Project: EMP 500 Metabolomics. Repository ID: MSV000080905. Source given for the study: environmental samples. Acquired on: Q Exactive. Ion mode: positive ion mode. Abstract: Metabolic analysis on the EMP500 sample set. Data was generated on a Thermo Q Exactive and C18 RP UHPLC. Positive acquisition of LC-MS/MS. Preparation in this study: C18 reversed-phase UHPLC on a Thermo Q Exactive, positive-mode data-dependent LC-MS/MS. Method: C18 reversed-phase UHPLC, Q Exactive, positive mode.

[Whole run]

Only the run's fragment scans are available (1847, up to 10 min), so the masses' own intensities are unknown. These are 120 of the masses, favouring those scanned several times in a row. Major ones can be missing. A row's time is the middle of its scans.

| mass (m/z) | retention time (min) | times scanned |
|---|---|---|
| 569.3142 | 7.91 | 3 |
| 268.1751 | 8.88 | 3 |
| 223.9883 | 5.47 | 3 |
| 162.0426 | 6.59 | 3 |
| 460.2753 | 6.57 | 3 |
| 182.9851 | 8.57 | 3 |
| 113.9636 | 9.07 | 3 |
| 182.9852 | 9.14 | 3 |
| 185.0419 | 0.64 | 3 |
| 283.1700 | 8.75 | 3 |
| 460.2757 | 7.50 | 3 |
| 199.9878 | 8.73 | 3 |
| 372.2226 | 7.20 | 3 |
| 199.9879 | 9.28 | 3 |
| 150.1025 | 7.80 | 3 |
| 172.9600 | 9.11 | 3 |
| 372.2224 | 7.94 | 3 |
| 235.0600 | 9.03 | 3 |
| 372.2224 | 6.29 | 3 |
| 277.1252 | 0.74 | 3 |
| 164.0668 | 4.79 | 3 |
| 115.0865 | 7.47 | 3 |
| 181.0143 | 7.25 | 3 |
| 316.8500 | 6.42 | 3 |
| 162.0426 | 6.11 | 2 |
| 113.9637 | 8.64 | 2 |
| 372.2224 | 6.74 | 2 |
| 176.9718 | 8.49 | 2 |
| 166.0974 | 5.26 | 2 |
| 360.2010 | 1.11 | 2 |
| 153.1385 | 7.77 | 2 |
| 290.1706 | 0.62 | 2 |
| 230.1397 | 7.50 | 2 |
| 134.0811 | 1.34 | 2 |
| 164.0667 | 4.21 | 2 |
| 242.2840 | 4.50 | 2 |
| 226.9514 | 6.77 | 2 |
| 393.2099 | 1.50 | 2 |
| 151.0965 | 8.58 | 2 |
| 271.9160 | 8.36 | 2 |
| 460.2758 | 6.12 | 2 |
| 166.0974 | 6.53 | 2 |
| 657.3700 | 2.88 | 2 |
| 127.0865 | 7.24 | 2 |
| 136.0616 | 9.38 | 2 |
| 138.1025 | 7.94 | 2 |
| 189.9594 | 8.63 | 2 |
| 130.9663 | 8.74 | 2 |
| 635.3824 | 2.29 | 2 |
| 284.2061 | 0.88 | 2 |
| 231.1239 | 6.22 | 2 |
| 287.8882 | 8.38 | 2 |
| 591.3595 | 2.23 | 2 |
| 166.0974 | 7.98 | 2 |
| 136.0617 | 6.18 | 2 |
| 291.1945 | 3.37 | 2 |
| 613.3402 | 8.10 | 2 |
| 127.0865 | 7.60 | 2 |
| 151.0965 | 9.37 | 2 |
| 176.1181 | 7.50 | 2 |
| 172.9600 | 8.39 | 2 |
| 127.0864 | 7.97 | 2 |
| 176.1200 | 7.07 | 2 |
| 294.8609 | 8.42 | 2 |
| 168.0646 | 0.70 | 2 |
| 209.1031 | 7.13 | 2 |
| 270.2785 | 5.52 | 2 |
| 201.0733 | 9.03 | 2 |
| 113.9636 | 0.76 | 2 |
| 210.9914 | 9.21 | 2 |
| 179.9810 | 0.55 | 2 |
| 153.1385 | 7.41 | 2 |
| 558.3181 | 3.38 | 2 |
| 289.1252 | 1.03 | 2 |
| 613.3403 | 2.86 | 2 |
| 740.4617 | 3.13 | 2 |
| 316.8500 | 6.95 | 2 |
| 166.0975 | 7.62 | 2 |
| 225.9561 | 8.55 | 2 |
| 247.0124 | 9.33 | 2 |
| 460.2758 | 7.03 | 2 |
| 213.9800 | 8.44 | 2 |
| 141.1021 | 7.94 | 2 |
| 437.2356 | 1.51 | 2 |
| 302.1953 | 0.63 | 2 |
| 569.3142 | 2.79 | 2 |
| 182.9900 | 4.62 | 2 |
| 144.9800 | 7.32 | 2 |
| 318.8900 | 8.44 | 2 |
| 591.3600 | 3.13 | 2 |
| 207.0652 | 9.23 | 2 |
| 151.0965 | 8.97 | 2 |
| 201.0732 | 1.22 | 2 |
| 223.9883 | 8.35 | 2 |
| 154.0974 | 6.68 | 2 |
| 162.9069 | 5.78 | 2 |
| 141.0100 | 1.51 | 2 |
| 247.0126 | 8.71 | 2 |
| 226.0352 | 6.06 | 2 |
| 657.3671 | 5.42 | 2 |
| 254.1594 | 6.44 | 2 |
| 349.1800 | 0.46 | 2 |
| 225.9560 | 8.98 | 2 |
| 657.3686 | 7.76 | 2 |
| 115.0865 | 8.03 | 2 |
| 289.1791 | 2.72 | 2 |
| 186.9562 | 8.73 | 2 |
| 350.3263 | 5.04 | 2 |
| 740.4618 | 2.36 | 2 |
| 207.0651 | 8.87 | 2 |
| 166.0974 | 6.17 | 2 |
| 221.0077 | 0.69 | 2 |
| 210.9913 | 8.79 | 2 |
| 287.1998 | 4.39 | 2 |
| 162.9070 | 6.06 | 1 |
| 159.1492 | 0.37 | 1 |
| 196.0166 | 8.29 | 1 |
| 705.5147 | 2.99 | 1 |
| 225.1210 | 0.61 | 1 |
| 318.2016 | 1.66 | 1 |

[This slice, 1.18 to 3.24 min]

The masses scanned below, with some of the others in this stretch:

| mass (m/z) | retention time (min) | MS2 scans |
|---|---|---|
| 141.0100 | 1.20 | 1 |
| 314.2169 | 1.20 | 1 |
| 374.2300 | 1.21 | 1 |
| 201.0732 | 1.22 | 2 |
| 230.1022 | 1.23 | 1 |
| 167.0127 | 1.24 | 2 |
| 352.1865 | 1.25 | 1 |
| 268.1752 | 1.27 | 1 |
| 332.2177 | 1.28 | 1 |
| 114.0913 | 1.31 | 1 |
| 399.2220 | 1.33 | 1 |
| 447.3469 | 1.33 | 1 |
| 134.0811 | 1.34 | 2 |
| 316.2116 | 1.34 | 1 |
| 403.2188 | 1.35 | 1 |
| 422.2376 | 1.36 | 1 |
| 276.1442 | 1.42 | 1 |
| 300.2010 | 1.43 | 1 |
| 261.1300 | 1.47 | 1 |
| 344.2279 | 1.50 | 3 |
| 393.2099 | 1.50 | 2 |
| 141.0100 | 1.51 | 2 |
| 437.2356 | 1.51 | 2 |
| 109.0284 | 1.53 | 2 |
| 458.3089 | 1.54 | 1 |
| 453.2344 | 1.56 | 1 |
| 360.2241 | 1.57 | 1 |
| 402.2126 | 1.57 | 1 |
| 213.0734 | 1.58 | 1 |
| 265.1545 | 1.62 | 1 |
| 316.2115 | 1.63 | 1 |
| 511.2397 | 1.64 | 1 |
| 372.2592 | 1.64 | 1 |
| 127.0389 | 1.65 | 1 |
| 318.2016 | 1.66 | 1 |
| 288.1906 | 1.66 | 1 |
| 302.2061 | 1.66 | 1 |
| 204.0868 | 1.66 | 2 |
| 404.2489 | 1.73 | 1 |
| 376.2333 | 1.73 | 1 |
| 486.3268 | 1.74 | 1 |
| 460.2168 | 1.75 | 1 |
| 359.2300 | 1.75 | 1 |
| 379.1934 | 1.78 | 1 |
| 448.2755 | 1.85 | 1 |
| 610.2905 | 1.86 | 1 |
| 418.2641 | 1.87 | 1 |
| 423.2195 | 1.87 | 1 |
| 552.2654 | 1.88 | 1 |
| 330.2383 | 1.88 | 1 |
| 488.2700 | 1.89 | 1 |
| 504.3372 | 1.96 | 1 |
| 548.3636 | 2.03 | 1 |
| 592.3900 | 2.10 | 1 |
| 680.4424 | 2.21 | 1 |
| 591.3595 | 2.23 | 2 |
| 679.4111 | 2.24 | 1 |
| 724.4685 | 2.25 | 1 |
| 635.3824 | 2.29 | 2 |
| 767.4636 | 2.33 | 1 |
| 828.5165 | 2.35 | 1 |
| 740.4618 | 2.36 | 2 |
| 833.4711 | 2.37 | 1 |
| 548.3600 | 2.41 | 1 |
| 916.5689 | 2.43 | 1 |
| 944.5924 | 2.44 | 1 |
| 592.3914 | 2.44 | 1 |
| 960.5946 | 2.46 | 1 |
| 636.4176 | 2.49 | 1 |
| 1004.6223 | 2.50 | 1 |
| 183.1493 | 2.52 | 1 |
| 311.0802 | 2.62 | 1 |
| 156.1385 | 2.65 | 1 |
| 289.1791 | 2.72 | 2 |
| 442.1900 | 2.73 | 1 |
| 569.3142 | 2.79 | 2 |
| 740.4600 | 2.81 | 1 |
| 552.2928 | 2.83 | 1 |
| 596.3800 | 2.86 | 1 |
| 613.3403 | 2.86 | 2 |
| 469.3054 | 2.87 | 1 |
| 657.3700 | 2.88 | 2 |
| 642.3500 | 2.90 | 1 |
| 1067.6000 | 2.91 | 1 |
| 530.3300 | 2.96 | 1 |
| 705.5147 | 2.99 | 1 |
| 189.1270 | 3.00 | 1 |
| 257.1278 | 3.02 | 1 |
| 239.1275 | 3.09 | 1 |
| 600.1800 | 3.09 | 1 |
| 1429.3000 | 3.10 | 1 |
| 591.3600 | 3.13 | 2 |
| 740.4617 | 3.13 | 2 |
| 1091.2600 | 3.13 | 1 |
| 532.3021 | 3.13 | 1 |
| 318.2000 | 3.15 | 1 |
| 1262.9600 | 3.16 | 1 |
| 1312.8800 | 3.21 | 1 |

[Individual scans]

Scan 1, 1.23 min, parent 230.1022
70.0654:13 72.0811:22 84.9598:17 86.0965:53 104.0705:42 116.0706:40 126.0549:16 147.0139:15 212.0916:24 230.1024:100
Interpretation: Ion formula C10H16NO5+; adduct and structure open.

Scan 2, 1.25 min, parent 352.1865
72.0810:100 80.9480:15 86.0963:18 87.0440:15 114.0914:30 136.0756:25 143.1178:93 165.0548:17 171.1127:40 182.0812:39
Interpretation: C17H26N3O5+; most likely C17H25N3O5 as [M+H]+. No structure assigned. Likely class: Polypeptides.
Possible structures for C17H25N3O5 [M+H]+ (probability):
Ala-Val-Tyr, CC(N)C(=O)NC(C(=O)NC(Cc1ccc(O)cc1)C(=O)O)C(C)C, p=51%
Val-Ala-Tyr, CC(NC(=O)C(N)C(C)C)C(=O)NC(Cc1ccc(O)cc1)C(=O)O, p=10%
Gly-Leu-Tyr, CC(C)CC(NC(=O)CN)C(=O)NC(Cc1ccc(O)cc1)C(=O)O, p=8%
other, p=31%

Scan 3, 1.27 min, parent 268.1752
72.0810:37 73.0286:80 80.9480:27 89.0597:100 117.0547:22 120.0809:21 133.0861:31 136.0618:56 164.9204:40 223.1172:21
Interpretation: Neutral losses: C2H7N to 223.1172. Tentative composition C11H26NO6+.

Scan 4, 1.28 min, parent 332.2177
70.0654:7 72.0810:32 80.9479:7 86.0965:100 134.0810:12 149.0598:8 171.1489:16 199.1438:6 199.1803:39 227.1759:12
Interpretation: C15H30N3O5+; most likely C15H29N3O5 as [M+H]+. No structure assigned. Likely class: Polypeptides.
Possible structures for C15H29N3O5 [M+H]+ (probability):
Ile-Ile-Ser, CCC(C)C(N)C(=O)NC(C(=O)NC(CO)C(=O)O)C(C)CC, p=9%
Ile-Leu-Ser, CCC(C)C(N)C(=O)NC(CC(C)C)C(=O)NC(CO)C(=O)O, p=8%
Leu-Ile-Ser, CCC(C)C(NC(=O)C(N)CC(C)C)C(=O)NC(CO)C(=O)O, p=7%
Leu-Leu-Ser, CC(C)CC(N)C(=O)NC(CC(C)C)C(=O)NC(CO)C(=O)O, p=5%
other, p=71%

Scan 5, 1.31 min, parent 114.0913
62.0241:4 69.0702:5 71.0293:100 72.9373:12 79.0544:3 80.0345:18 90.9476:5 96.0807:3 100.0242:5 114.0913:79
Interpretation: Tentative composition C6H12NO+. Some main peaks are unassigned, so the spectrum may be mixed.

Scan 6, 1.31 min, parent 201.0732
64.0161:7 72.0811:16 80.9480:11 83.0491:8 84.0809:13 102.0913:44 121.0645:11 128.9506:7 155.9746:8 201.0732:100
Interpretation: Likely inorganic or metal-containing ion. This scan alone may not settle the call.

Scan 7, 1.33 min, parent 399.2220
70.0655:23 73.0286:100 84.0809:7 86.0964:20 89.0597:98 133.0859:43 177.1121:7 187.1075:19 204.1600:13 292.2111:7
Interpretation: Small ions: 89.0597 C4H9O2+, 86.0964 C5H12N+, 84.0809 C5H10N+, 73.0286 C3H5O2+, 70.0655 C4H8N+.

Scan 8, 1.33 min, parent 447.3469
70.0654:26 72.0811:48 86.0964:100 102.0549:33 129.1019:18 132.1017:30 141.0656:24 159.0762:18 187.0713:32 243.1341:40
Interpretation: Small ions: 132.1017 C6H14NO2+, 102.0549 C4H8NO2+, 86.0964 C5H12N+, 72.0811 C4H10N+, 70.0654 C4H8N+.

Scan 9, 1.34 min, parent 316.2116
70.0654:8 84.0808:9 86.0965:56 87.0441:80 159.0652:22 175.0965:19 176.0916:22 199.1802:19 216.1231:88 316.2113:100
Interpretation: C16H30NO5+; most likely C16H29NO5 as [M+H]+. No structure assigned.
Possible structures for C16H29NO5 [M+H]+ (probability):
COC(=O)CCC(=O)OCCN1C(C)(C)CC(O)CC1(C)C, p=49%
C=C(CC(=O)OC)OOCCN1C(C)(C)CC(O)CC1(C)C, p=6%
COC(=O)CCC(=O)OCCN1C(C)(C)CCC(O)C1(C)C, p=3%
other, p=42%

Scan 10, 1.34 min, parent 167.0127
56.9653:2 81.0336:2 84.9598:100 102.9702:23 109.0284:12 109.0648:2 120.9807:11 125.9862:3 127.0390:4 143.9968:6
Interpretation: Reads as calcium adduct ion (CaC5H7N2O2+).

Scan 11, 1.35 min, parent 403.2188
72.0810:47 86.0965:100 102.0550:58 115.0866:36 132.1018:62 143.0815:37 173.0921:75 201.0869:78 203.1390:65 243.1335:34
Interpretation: C17H31N4O7+; most likely C17H30N4O7 as [M+H]+. No structure assigned.

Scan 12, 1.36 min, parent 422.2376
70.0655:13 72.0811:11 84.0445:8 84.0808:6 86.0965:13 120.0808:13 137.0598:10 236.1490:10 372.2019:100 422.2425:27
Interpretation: The ion is best explained as C19H36NO9+.

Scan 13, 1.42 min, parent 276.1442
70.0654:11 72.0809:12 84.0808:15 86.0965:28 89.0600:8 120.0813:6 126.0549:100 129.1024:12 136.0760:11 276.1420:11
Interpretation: Ion formula C12H22NO6+; adduct and structure open.

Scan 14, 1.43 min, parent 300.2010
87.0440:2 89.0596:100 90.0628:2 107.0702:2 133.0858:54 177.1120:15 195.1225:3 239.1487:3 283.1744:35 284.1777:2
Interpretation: [M+NH4]+ of C12H26O7: Hexaethylene glycol, OCCOCCOCCOCCOCCOCCO. Likely class: Organooxygen compounds.
Possible structures for C12H26O7 [M+NH4]+ (probability):
Hexaethylene glycol, OCCOCCOCCOCCOCCOCCO, p=95%
other, p=5%

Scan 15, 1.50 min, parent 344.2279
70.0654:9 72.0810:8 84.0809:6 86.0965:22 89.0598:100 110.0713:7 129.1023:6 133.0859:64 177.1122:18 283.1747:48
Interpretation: Ion formula C14H34NO8+; adduct and structure open. Likely class: Organooxygen compounds.

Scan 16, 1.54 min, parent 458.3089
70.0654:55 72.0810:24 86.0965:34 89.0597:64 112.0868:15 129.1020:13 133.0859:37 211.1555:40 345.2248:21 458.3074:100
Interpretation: Small ions: 112.0868 C5H10N3+, 89.0597 C4H9O2+, 86.0965 C5H12N+, 72.0810 C4H10N+, 70.0654 C4H8N+.

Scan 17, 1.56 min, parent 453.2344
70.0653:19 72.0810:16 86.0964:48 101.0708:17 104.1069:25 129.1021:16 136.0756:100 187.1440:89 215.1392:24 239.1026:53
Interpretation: C21H33N4O7+; most likely C21H32N4O7 as [M+H]+. No structure assigned. Likely class: Polypeptides.

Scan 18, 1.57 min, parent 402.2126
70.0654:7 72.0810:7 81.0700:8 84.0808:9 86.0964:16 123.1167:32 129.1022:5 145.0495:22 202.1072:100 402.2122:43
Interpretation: C19H32NO8+; most likely C19H31NO8 as [M+H]+. No structure assigned. Likely class: Carboxylic acids and derivatives.
Possible structures for C19H31NO8 [M+H]+ (probability):
CC1(C)CC(OC(=O)CCC(=O)O)CC(C)(C)N1CCOC(=O)CCC(=O)O (in silico), p=22%
other, p=78%

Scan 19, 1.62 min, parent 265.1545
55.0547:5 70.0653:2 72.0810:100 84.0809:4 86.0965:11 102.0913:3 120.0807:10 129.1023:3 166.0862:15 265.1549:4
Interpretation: Putatively Valylphenylalanine (C14H20N2O3, [M+H]+): CC(C)C(N)C(=O)NC(Cc1ccccc1)C(=O)O Stereochemistry is not determined. Class: Carboxylic acids and derivatives.

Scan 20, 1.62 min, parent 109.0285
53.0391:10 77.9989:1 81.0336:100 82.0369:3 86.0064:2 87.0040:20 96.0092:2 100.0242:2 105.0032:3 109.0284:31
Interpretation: Ion formula C6H5O2+; adduct and structure open.
Possible structures (probability):
1,4-benzoquinone, O=C1C=CC(=O)C=C1 as [M+H]+, p=27%
5-Hydroxymethyl-2-furancarboxaldehyde, O=Cc1ccc(CO)o1 as [M+H-H2O]+, p=10%
1,2-Benzoquinone, O=C1C=CC=CC1=O as [M+H]+, p=6%
other, p=57%

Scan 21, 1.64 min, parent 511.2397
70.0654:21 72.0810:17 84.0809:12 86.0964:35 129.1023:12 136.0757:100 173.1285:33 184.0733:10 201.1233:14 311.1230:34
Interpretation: C23H35N4O9+; most likely C23H34N4O9 as [M+H]+. No structure assigned. Likely class: Polypeptides.

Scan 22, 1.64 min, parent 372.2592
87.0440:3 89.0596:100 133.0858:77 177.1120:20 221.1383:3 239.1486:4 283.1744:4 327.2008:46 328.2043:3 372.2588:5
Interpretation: C16H38NO8+; most likely C16H34O8 as [M+NH4]+. No structure assigned. Likely class: Organooxygen compounds.
Possible structures for C16H34O8 [M+NH4]+ (probability):
CCOCCOCCOCCOCCOCCOCCOCCO, p=20%
other, p=80%

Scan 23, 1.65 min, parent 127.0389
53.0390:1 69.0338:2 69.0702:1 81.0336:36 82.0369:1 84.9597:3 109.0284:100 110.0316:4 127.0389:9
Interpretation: Ion formula C6H7O3+; adduct and structure open. Possibly formed in the source.

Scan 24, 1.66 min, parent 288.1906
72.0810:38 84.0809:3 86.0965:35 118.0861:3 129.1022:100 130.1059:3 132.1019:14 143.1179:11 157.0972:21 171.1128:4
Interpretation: Level 3: related to the [M+H]+ ion of ValylIsoleucine, CCC(C)C(NC(=O)C(N)C(C)C)C(=O)O, with +C2H3NO (+57.0215 Da). 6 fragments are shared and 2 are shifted. Ion C13H26N3O4+, neutral C13H25N3O4. Treat the relationship as a lead only.

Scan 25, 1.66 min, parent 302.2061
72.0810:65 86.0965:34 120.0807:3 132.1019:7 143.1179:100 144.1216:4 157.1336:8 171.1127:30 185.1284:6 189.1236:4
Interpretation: C14H28N3O4+; most likely C14H27N3O4 as [M+H]+. No structure assigned.
Possible structures for C14H27N3O4 [M+H]+ (probability):
Ala-Val-Ile, CCC(C)C(NC(=O)C(NC(=O)C(C)N)C(C)C)C(=O)O, p=18%
Ala-Val-Leu, CC(C)CC(NC(=O)C(NC(=O)C(C)N)C(C)C)C(=O)O, p=12%
other, p=70%

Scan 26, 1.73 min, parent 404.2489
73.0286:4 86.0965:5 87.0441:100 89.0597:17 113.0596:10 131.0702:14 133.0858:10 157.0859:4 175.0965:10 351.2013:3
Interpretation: Ion formula C16H38NO10+; adduct and structure open. This ion alone may not settle the call.

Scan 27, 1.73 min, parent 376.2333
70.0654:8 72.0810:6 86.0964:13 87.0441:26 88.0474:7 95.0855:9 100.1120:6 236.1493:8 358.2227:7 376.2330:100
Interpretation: Ion formula C18H34NO7+; adduct and structure open.

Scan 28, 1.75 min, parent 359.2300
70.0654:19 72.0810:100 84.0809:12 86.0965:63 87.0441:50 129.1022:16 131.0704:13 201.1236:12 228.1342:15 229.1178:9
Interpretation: C16H31N4O5+; most likely C16H30N4O5 as [M+H]+. No structure assigned.

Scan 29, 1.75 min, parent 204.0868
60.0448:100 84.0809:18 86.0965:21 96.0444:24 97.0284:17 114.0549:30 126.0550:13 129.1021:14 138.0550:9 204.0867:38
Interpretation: Ion formula C8H14NO5+; adduct and structure open.

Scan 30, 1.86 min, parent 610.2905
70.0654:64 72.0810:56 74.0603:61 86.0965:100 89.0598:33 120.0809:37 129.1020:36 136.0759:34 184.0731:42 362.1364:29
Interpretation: Small ions: 120.0809 C8H10N+, 86.0965 C5H12N+, 74.0603 C3H8NO+, 72.0810 C4H10N+, 70.0654 C4H8N+.

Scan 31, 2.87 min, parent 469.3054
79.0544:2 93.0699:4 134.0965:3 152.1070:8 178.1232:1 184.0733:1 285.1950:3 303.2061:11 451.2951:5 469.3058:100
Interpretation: Ion formula C28H41N2O4+; adduct and structure open.

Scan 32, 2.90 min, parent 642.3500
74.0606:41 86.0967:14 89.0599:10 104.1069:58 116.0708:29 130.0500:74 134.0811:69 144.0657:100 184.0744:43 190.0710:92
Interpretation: Small ions: 144.0657 C6H10NO3+, 134.0811 C5H12NO3+, 130.0500 C5H8NO3+, 104.1069 C5H14NO+, 74.0606 C3H8NO+.

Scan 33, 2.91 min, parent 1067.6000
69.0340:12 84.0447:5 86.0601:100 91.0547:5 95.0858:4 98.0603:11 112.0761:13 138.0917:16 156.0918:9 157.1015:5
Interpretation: Small ions: 138.0917 C8H12NO+, 112.0761 C6H10NO+, 98.0603 C5H8NO+, 86.0601 C4H8NO+, 69.0340 C4H5O+.

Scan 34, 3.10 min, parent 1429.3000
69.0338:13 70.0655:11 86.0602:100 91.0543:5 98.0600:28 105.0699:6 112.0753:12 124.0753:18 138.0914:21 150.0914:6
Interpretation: Small ions: 138.0914 C8H12NO+, 98.0600 C5H8NO+, 86.0602 C4H8NO+, 70.0655 C4H8N+, 69.0338 C4H5O+.

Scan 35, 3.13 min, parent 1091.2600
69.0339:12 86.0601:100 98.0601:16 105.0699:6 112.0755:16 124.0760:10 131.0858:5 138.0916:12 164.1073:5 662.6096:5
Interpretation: Small ions: 138.0916 C8H12NO+, 112.0755 C6H10NO+, 98.0601 C5H8NO+, 86.0601 C4H8NO+, 69.0339 C4H5O+.

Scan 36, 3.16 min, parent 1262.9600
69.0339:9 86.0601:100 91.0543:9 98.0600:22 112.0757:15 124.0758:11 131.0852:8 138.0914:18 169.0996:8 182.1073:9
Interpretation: Small ions: 138.0914 C8H12NO+, 124.0758 C7H10NO+, 112.0757 C6H10NO+, 98.0600 C5H8NO+, 86.0601 C4H8NO+.

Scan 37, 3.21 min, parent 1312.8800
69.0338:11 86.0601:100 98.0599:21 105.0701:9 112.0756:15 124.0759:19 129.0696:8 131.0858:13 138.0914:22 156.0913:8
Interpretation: Small ions: 138.0914 C8H12NO+, 124.0759 C7H10NO+, 112.0756 C6H10NO+, 98.0599 C5H8NO+, 86.0601 C4H8NO+.

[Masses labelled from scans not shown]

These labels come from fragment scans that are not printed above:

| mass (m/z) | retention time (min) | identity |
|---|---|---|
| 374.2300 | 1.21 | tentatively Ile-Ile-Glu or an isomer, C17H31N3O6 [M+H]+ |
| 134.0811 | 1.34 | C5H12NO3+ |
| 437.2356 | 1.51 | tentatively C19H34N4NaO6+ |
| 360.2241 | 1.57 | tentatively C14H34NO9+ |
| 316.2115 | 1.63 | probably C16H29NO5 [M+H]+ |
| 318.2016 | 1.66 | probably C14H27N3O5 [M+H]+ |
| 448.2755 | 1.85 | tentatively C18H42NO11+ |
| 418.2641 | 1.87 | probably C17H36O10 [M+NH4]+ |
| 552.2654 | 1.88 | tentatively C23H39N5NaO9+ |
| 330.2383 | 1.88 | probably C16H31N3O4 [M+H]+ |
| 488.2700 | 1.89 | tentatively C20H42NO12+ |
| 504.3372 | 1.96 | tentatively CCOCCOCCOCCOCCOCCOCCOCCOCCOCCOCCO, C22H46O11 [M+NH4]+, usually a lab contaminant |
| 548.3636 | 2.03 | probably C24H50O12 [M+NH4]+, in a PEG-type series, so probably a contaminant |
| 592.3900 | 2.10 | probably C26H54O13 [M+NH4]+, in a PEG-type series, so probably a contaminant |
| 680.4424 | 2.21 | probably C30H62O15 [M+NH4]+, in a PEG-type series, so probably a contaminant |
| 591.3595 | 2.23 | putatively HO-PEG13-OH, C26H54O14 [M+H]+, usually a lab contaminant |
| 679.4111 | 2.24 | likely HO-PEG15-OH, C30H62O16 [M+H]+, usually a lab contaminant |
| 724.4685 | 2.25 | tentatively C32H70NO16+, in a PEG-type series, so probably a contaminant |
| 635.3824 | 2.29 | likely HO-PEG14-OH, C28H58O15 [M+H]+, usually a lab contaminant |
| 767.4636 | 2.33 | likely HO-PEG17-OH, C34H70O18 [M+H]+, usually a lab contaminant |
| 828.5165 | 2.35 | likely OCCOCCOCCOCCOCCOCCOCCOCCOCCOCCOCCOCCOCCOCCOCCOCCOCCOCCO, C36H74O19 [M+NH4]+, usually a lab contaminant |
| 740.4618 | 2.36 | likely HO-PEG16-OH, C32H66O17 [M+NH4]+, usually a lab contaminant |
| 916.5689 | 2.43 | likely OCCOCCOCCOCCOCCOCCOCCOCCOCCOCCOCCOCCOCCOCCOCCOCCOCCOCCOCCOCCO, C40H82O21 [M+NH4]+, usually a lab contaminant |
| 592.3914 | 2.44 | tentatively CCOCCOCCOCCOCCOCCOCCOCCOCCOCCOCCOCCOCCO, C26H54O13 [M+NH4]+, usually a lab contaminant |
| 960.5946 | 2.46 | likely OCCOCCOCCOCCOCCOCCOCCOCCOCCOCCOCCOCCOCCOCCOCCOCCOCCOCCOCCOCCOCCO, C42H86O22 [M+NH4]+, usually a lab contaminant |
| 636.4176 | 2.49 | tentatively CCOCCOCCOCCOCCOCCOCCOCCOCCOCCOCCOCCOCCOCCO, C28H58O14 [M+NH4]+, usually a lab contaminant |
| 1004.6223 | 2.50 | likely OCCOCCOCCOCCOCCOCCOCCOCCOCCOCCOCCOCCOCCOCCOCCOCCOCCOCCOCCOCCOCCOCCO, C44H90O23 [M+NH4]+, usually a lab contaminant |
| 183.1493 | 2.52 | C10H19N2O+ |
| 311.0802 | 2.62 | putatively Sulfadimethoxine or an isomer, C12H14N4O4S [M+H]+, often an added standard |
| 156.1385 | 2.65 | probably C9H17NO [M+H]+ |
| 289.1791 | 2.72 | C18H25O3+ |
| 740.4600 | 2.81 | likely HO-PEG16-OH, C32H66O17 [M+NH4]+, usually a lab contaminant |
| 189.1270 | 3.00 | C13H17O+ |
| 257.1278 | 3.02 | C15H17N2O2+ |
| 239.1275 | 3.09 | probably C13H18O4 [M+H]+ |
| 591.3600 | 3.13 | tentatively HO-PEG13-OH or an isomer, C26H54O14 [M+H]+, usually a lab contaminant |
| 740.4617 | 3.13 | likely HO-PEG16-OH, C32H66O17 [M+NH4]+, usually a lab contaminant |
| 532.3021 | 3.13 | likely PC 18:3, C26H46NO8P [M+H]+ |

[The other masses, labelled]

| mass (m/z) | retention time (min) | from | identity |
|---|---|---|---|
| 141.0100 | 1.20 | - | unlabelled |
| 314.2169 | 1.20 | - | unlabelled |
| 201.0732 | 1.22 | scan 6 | probably an inorganic or metal-containing ion |
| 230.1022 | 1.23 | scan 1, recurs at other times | C10H16NO5+ (perhaps background, or a peak's tail) |
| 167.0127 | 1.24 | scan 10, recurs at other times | probably a calcium adduct ion (perhaps background, or a peak's tail) |
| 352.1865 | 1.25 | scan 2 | probably C17H25N3O5 [M+H]+ |
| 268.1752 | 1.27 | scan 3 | tentatively C11H26NO6+ |
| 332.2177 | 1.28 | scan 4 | probably C15H29N3O5 [M+H]+ |
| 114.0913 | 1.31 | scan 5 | tentatively C6H12NO+ (the spectrum may be mixed) |
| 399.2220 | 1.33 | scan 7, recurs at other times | unlabelled (perhaps background, or a peak's tail) |
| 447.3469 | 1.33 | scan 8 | unlabelled |
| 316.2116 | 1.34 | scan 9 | probably C16H29NO5 [M+H]+ |
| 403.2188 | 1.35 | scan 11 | probably C17H30N4O7 [M+H]+ |
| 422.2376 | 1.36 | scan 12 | C19H36NO9+ |
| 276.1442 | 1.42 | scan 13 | C12H22NO6+ |
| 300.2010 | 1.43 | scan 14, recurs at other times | Hexaethylene glycol, C12H26O7 [M+NH4]+, usually a lab contaminant (perhaps background, or a peak's tail) |
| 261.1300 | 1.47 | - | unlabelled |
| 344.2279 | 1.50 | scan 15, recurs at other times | C14H34NO8+ (perhaps background, or a peak's tail) |
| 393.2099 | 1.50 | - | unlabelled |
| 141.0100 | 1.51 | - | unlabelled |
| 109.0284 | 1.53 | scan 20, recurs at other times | C6H5O2+ (perhaps background, or a peak's tail) |
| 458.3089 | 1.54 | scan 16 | unlabelled |
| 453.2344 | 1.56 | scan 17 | probably C21H32N4O7 [M+H]+ |
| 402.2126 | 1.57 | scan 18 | probably C19H31NO8 [M+H]+ |
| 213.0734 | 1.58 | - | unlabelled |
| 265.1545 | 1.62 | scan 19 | putatively Valylphenylalanine, C14H20N2O3 [M+H]+ |
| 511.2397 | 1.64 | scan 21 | probably C23H34N4O9 [M+H]+ |
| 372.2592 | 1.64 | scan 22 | probably C16H34O8 [M+NH4]+, in a PEG-type series, so probably a contaminant |
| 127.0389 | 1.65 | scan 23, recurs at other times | C6H7O3+ (perhaps background, or a peak's tail) |
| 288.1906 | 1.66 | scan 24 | probably C13H25N3O4 [M+H]+ |
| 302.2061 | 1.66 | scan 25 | probably C14H27N3O4 [M+H]+ |
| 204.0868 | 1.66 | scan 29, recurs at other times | C8H14NO5+ (perhaps background, or a peak's tail) |
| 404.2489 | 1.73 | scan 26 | probably C16H38NO10+ |
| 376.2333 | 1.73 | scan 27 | C18H34NO7+ |
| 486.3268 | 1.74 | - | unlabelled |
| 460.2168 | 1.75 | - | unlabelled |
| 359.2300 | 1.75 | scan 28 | probably C16H30N4O5 [M+H]+ |
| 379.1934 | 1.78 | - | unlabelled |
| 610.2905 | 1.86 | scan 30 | unlabelled |
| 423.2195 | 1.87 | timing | probably [M+Na]+ of the molecule that gives 418.2641 (C17H36O10) |
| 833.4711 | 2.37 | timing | probably [M+Na]+ of the molecule that gives 828.5165 (C36H74O19), usually a lab contaminant |
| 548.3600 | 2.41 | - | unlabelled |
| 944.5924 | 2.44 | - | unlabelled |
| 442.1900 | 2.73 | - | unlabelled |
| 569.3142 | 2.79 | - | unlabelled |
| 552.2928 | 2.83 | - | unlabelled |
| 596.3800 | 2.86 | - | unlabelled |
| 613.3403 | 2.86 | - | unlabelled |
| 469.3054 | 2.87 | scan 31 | C28H41N2O4+ |
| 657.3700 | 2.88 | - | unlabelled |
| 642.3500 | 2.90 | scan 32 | unlabelled |
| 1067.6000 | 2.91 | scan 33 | unlabelled |
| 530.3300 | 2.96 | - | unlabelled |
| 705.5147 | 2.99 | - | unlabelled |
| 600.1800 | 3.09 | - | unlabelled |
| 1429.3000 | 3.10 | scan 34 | unlabelled |
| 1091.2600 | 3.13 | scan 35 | unlabelled |
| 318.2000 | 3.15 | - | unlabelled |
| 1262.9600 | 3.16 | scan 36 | unlabelled |
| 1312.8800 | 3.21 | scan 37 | unlabelled |

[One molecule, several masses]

- At 1.87 min, 2 masses probably come from one molecule, C17H36O10: 418.2641 [M+NH4]+ and 423.2195 [M+Na]+.
- At 2.35 min, 2 masses probably come from one molecule, likely OCCOCCOCCOCCOCCOCCOCCOCCOCCOCCOCCOCCOCCOCCOCCOCCOCCOCCO (C36H74O19), usually a lab contaminant: 828.5165 [M+NH4]+ and 833.4711 [M+Na]+.